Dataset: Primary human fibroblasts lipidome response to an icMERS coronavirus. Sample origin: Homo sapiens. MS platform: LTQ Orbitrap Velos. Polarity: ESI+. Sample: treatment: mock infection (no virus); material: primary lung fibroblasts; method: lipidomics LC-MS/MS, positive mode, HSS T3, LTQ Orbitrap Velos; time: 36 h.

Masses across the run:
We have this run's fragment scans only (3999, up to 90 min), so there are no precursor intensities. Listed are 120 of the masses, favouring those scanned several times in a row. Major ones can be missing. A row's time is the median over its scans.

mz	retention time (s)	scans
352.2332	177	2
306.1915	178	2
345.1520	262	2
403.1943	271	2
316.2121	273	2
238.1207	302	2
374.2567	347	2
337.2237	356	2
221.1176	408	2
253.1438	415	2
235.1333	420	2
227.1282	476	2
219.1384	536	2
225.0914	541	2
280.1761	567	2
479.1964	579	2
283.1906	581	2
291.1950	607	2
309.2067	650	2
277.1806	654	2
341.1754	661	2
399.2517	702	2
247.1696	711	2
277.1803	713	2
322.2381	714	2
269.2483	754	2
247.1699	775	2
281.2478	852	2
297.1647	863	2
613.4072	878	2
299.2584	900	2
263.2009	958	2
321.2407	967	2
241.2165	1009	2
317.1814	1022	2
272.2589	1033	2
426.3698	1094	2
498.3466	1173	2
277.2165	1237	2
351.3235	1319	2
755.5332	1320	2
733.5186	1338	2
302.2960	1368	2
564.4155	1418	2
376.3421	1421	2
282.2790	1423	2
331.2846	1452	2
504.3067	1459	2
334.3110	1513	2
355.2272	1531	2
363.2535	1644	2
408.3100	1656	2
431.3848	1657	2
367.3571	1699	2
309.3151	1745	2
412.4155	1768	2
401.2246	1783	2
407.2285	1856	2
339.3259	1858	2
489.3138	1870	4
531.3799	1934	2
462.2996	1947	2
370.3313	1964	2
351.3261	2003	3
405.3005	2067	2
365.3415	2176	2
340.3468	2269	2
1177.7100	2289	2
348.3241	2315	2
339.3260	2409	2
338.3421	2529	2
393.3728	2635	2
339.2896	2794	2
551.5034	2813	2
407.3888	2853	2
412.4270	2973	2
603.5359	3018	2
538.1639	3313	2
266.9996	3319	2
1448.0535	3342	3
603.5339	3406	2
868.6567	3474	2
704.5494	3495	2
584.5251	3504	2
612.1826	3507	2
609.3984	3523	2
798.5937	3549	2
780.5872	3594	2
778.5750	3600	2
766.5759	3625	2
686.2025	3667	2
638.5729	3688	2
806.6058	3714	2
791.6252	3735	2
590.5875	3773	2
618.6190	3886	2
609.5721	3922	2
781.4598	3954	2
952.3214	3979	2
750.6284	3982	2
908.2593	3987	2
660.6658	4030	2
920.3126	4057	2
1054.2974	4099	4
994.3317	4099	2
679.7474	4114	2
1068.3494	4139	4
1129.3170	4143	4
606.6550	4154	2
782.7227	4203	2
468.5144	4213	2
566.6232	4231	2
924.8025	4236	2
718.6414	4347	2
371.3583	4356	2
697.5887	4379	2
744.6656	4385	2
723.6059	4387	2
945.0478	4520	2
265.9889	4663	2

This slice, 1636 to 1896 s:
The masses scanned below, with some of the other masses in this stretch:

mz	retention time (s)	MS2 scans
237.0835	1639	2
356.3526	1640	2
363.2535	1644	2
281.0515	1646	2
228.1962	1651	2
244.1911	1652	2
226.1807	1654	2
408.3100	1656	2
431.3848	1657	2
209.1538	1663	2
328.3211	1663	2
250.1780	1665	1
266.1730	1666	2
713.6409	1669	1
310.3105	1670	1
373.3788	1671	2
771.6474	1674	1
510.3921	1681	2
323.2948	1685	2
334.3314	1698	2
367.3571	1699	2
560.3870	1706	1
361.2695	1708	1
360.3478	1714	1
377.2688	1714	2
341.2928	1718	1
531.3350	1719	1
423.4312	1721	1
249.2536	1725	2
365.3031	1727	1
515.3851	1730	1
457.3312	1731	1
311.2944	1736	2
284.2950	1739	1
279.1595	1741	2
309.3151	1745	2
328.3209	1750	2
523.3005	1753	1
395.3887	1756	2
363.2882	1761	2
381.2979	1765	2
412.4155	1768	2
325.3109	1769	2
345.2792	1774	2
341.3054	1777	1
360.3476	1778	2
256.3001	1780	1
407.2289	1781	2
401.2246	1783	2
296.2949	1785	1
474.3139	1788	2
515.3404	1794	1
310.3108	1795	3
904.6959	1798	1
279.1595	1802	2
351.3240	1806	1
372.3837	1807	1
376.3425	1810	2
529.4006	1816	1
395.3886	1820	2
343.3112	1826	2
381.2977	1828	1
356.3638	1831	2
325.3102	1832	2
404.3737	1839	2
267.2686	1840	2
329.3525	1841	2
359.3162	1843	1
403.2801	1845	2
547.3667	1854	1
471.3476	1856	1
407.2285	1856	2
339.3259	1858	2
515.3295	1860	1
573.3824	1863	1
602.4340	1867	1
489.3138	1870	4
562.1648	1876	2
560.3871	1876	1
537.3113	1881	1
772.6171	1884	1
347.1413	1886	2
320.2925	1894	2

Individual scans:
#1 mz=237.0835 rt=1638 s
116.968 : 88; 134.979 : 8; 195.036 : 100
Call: Likely inorganic or metal-containing ion. (p = 0.93)

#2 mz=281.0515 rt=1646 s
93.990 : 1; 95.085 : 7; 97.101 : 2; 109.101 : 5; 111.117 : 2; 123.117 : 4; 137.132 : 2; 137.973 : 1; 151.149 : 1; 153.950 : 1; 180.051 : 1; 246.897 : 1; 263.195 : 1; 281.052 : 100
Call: No confident match or formula.

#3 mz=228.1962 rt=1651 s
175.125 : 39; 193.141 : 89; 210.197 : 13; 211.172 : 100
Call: The ion is C13H26NO2+. A better scan would help confirm this. Some main peaks are unassigned, so the spectrum may be mixed.

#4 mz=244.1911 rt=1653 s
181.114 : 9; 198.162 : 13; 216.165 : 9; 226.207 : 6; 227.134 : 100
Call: The ion is C13H26NO3+. A better scan would help confirm this. Some main peaks are unassigned, so the spectrum may be mixed.

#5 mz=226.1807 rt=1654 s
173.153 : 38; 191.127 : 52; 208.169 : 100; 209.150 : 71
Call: The ion is C13H24NO2+. A better scan would help confirm this.

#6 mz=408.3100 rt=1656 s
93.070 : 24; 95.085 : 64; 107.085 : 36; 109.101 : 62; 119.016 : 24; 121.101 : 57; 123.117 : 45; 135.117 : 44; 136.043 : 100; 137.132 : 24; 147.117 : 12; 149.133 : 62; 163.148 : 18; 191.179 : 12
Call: Low-mass fragments fit 149.133 C11H17+, 123.117 C9H15+, 121.101 C9H13+, 109.101 C8H13+, 95.085 C7H11+.

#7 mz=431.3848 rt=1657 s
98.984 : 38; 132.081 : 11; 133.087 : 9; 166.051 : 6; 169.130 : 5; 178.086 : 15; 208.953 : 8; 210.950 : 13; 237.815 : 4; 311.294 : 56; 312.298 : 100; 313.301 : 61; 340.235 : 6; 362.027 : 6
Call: Low-mass fragments fit 133.087 C6H13O3+, 132.081 C9H10N+.

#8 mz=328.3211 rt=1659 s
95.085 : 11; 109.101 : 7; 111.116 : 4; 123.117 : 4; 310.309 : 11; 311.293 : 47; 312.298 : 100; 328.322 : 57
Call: Losses from the precursor: H2O to 310.309. Fragment formulas: 310.309 C20H40NO+, 109.101 C8H13+, 95.085 C7H11+. The ion is C20H42NO2+.

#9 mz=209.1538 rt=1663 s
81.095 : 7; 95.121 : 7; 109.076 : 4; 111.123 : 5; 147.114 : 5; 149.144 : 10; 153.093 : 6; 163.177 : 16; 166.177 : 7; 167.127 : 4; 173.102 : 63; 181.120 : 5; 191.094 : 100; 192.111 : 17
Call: The ion is C13H21O2+. A better scan would help confirm this. Some main peaks are unassigned, so the spectrum may be mixed.

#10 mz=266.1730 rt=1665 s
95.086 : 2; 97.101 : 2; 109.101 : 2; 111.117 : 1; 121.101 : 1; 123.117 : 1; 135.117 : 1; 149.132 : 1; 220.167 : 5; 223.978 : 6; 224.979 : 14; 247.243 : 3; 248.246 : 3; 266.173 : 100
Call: Losses from the precursor: CH2O2 to 220.167. Ion formula probably C13H25NNaO3+. This ion alone may not settle the call.

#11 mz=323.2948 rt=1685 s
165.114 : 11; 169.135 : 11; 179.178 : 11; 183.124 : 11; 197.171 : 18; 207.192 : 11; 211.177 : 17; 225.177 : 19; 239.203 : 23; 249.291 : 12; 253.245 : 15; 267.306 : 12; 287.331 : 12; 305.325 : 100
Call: The ion is C21H39O2+. A better scan would help confirm this. Some main peaks are unassigned, so the spectrum may be mixed.

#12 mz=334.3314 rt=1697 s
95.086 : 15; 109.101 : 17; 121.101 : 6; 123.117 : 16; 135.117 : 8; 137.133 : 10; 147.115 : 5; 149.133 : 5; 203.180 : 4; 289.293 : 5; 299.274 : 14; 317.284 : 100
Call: Low-mass fragments fit 123.117 C9H15+, 121.101 C9H13+, 109.101 C8H13+, 95.086 C7H11+.

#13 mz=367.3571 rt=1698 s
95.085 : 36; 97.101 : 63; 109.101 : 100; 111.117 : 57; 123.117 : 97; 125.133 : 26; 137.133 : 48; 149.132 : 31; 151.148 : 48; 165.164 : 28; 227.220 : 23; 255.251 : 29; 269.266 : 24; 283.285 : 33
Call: Assigned product ions: 123.117 C9H15+, 109.101 C8H13+. C24H47O2+; most likely C24H46O2 as [M+H]+. No structure assigned. (p = 0.87)

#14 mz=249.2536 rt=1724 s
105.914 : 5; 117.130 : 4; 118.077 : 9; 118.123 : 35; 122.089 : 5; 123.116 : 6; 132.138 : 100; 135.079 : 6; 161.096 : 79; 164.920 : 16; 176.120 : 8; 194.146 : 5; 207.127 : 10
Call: Low-mass fragments fit 132.138 C7H18NO+, 118.123 C6H16NO+.

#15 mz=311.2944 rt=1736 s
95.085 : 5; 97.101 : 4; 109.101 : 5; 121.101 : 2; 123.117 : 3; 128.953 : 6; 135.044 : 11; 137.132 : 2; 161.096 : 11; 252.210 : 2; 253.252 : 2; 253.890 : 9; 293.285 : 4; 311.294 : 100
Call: Losses from the precursor: H2O to 293.285. Assigned product ions: 293.285 C20H37O+, 109.101 C8H13+, 95.085 C7H11+. C20H39O2+; most likely C20H38O2 as [M+H]+. No structure assigned.

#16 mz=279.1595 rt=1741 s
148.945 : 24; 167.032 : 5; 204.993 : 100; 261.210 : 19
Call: The ion is C16H23O4+. A better scan would help confirm this. Some main peaks are unassigned, so the spectrum may be mixed.

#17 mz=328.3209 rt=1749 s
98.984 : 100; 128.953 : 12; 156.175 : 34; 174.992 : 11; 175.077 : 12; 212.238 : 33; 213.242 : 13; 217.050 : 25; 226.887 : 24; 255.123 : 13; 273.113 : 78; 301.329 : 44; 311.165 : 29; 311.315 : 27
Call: Peaks explained: 212.238 C14H30N+, 156.175 C10H22N+. Ion formula probably C20H42NO2+.

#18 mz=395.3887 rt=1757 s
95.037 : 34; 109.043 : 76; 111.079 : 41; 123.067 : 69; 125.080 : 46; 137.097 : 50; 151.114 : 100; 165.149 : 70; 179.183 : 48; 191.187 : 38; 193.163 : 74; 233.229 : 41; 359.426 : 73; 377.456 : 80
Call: The ion is C26H51O2+. A better scan would help confirm this. Some main peaks are unassigned, so the spectrum may be mixed.

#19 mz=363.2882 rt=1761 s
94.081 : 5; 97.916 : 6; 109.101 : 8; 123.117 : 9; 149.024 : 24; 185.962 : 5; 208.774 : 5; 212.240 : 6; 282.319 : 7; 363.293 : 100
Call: Low-mass fragments fit 123.117 C9H15+, 109.101 C8H13+. Ranked ion formulas (unconfirmed): C23H39O3+ 0.14.

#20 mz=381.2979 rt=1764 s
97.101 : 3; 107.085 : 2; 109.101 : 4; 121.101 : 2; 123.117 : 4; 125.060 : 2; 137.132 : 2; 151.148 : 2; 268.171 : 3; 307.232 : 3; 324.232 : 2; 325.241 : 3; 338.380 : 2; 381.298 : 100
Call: Ion formula probably C21H42NaO4+. A better scan would help confirm this. (p = 0.76)

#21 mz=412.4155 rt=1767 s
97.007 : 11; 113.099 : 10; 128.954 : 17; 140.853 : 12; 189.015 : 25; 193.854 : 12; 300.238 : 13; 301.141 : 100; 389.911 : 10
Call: Ion formula probably C26H54NO2+. Some main peaks are unassigned, so the spectrum may be mixed.

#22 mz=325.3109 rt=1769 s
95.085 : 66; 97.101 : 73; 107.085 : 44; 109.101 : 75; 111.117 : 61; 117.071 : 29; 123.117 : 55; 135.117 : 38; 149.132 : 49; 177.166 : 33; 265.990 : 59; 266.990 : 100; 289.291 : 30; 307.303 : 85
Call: C21H41O2+; most likely C21H40O2 as [M+H]+. No structure assigned. (p = 0.70)

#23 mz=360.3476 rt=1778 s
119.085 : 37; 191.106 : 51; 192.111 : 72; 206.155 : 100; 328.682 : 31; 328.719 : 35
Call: Ion formula probably C21H46NO3+. A better scan would help confirm this.

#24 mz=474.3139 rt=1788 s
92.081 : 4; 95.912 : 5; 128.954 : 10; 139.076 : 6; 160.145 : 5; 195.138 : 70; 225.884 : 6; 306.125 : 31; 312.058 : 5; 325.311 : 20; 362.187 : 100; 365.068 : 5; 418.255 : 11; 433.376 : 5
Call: Low-mass fragments fit 139.076 C8H11O2+. Ranked ion formulas (unconfirmed): C28H45NO3P+ 0.17.

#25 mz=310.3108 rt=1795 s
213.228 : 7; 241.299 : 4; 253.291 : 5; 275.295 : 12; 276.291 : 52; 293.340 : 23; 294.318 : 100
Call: Ion formula probably C20H40NO+.

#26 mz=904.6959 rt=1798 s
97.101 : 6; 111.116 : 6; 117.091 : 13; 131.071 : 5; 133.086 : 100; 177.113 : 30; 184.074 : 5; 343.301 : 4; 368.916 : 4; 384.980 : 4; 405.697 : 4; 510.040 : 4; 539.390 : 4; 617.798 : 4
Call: C46H98NO15+; most likely C46H94O15 as [M+NH4]+. No structure assigned. (p = 0.84).
Chance of each structure for C46H94O15 [M+NH4]+:
- CCCCCCCCCCCCCCCCCCOCCOCCOCCOCCOCCOCCOCCOCCOCCOCCOCCOCCOCCOCCO 52%
- none of these 48%

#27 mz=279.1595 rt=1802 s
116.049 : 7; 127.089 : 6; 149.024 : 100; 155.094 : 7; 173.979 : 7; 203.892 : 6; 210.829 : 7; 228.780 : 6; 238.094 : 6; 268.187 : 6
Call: C16H23O4+; most likely C16H22O4 as [M+H]+. No structure assigned. (p = 0.86). Likely class: Benzene and substituted derivatives.
Chance of each structure for C16H22O4 [M+H]+:
- Diisobutyl phthalate, CC(C)COC(=O)c1ccccc1C(=O)OCC(C)C 21%
- Dibutyl phthalate, CCCCOC(=O)c1ccccc1C(=O)OCCCC 6%
- Octyl hydrogen phthalate, CCCCCCCCOC(=O)c1ccccc1C(=O)O 6%
- none of these 67%

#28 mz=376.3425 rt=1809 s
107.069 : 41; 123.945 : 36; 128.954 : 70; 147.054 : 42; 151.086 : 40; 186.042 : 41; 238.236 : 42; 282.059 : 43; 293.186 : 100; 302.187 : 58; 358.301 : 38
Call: Ion formula probably C21H46NO4+. A better scan would help confirm this.

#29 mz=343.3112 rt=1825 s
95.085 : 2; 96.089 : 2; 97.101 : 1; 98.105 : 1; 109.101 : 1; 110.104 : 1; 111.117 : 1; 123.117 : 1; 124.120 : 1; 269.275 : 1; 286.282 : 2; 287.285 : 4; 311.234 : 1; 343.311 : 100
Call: Low-mass fragments fit 123.117 C9H15+, 111.117 C8H15+, 109.101 C8H13+, 97.101 C7H13+, 95.085 C7H11+.

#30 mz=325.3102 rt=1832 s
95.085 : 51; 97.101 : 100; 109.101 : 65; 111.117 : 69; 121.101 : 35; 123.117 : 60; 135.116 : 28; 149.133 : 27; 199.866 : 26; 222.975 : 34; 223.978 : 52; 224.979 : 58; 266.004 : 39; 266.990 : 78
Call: The ion is C21H41O2+. A better scan would help confirm this. (p = 0.95)

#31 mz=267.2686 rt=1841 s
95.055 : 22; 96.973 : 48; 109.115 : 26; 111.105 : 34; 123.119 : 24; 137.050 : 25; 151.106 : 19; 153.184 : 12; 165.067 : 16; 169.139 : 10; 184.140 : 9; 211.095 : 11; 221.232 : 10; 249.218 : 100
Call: Ion formula probably C18H35O+. This ion alone may not settle the call. Some main peaks are unassigned, so the spectrum may be mixed.

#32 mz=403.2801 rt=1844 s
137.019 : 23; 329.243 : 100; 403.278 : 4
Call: Ranked ion formulas (unconfirmed): C20H39N2O6+ 0.75. Top candidate: [M+H]+ of C20H38N2O6.

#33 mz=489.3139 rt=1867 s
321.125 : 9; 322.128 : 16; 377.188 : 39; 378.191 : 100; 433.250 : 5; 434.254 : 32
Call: The ion is C29H46O4P+. A better scan would help confirm this. Some main peaks are unassigned, so the spectrum may be mixed.

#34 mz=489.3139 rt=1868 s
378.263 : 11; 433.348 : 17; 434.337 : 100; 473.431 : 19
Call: The ion is C29H46O4P+. A better scan would help confirm this.

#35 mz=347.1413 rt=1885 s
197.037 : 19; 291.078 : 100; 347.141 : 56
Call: Losses from the precursor: C4H8 to 291.078. Ranked ion formulas (unconfirmed): C19H24O4P+ 0.63; C20H24ClO3+ 0.19. Top candidate: [M+H]+ of C19H23O4P.

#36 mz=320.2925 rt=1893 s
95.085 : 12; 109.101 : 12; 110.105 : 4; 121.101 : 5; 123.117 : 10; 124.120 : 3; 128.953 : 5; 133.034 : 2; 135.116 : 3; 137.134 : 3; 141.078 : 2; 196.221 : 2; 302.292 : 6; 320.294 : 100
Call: Ion formula probably C19H39NNaO+. This ion alone may not settle the call. (p = 0.89)

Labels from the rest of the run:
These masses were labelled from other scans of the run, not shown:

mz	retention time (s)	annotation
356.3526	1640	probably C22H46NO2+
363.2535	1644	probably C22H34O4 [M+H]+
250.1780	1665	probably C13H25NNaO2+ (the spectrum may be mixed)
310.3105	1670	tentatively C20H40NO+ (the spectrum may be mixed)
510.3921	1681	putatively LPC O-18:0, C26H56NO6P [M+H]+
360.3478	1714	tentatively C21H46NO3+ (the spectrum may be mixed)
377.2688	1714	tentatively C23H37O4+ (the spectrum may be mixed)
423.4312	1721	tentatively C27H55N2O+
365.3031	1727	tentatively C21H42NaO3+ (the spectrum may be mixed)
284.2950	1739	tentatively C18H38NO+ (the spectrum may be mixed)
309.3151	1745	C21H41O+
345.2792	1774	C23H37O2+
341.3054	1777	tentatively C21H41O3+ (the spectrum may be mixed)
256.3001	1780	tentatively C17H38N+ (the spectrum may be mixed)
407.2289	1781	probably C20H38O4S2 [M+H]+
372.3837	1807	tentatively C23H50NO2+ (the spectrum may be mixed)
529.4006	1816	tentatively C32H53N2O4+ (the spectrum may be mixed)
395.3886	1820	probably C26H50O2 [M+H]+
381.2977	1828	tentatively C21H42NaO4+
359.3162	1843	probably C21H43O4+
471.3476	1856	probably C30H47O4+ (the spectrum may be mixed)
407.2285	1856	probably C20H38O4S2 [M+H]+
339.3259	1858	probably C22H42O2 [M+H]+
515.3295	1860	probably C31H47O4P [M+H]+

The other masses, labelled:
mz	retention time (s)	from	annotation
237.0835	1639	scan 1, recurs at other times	probably an inorganic or metal-containing ion (perhaps background, or a peak's tail)
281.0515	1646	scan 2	unlabelled
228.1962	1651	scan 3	probably C13H26NO2+ (the spectrum may be mixed)
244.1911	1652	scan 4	probably C13H26NO3+ (the spectrum may be mixed)
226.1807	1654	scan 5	probably C13H24NO2+
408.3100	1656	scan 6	unlabelled
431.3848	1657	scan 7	unlabelled
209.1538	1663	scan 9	probably C13H21O2+ (the spectrum may be mixed)
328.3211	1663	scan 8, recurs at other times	probably C20H42NO2+ (perhaps background, or a peak's tail)
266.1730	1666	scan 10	tentatively C13H25NNaO3+
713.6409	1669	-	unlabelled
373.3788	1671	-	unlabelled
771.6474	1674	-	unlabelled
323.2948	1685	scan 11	probably C21H39O2+ (the spectrum may be mixed)
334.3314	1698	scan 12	unlabelled
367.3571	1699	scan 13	probably C24H46O2 [M+H]+
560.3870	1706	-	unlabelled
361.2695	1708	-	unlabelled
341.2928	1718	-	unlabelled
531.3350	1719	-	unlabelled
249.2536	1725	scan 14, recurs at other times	unlabelled (perhaps background, or a peak's tail)
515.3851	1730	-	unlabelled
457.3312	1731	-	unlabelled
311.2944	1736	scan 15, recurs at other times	probably C20H38O2 [M+H]+ (perhaps background, or a peak's tail)
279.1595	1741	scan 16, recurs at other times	probably C16H23O4+ (the spectrum may be mixed) (perhaps background, or a peak's tail)
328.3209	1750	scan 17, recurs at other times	tentatively C20H42NO2+ (perhaps background, or a peak's tail)
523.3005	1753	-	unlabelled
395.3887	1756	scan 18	probably C26H51O2+ (the spectrum may be mixed)
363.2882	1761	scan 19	unlabelled
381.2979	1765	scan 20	tentatively C21H42NaO4+
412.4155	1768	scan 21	tentatively C26H54NO2+ (the spectrum may be mixed)
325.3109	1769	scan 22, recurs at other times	probably C21H40O2 [M+H]+ (perhaps background, or a peak's tail)
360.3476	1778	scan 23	tentatively C21H46NO3+
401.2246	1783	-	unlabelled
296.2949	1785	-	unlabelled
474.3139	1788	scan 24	unlabelled
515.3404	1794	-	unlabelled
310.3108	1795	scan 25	tentatively C20H40NO+
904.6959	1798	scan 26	probably C46H94O15 [M+NH4]+
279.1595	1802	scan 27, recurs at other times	probably C16H22O4 [M+H]+ (perhaps background, or a peak's tail)
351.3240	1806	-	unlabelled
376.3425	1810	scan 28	tentatively C21H46NO4+
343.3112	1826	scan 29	unlabelled
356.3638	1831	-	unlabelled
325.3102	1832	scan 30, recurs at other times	probably C21H41O2+ (perhaps background, or a peak's tail)
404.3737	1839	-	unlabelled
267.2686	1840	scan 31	tentatively C18H35O+ (the spectrum may be mixed)
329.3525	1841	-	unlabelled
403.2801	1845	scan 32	unlabelled
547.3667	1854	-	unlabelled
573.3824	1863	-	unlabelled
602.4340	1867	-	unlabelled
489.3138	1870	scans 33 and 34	probably C29H46O4P+ (the spectrum may be mixed)
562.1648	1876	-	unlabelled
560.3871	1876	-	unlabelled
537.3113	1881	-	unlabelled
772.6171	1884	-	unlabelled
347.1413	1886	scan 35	unlabelled
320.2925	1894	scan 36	tentatively C19H39NNaO+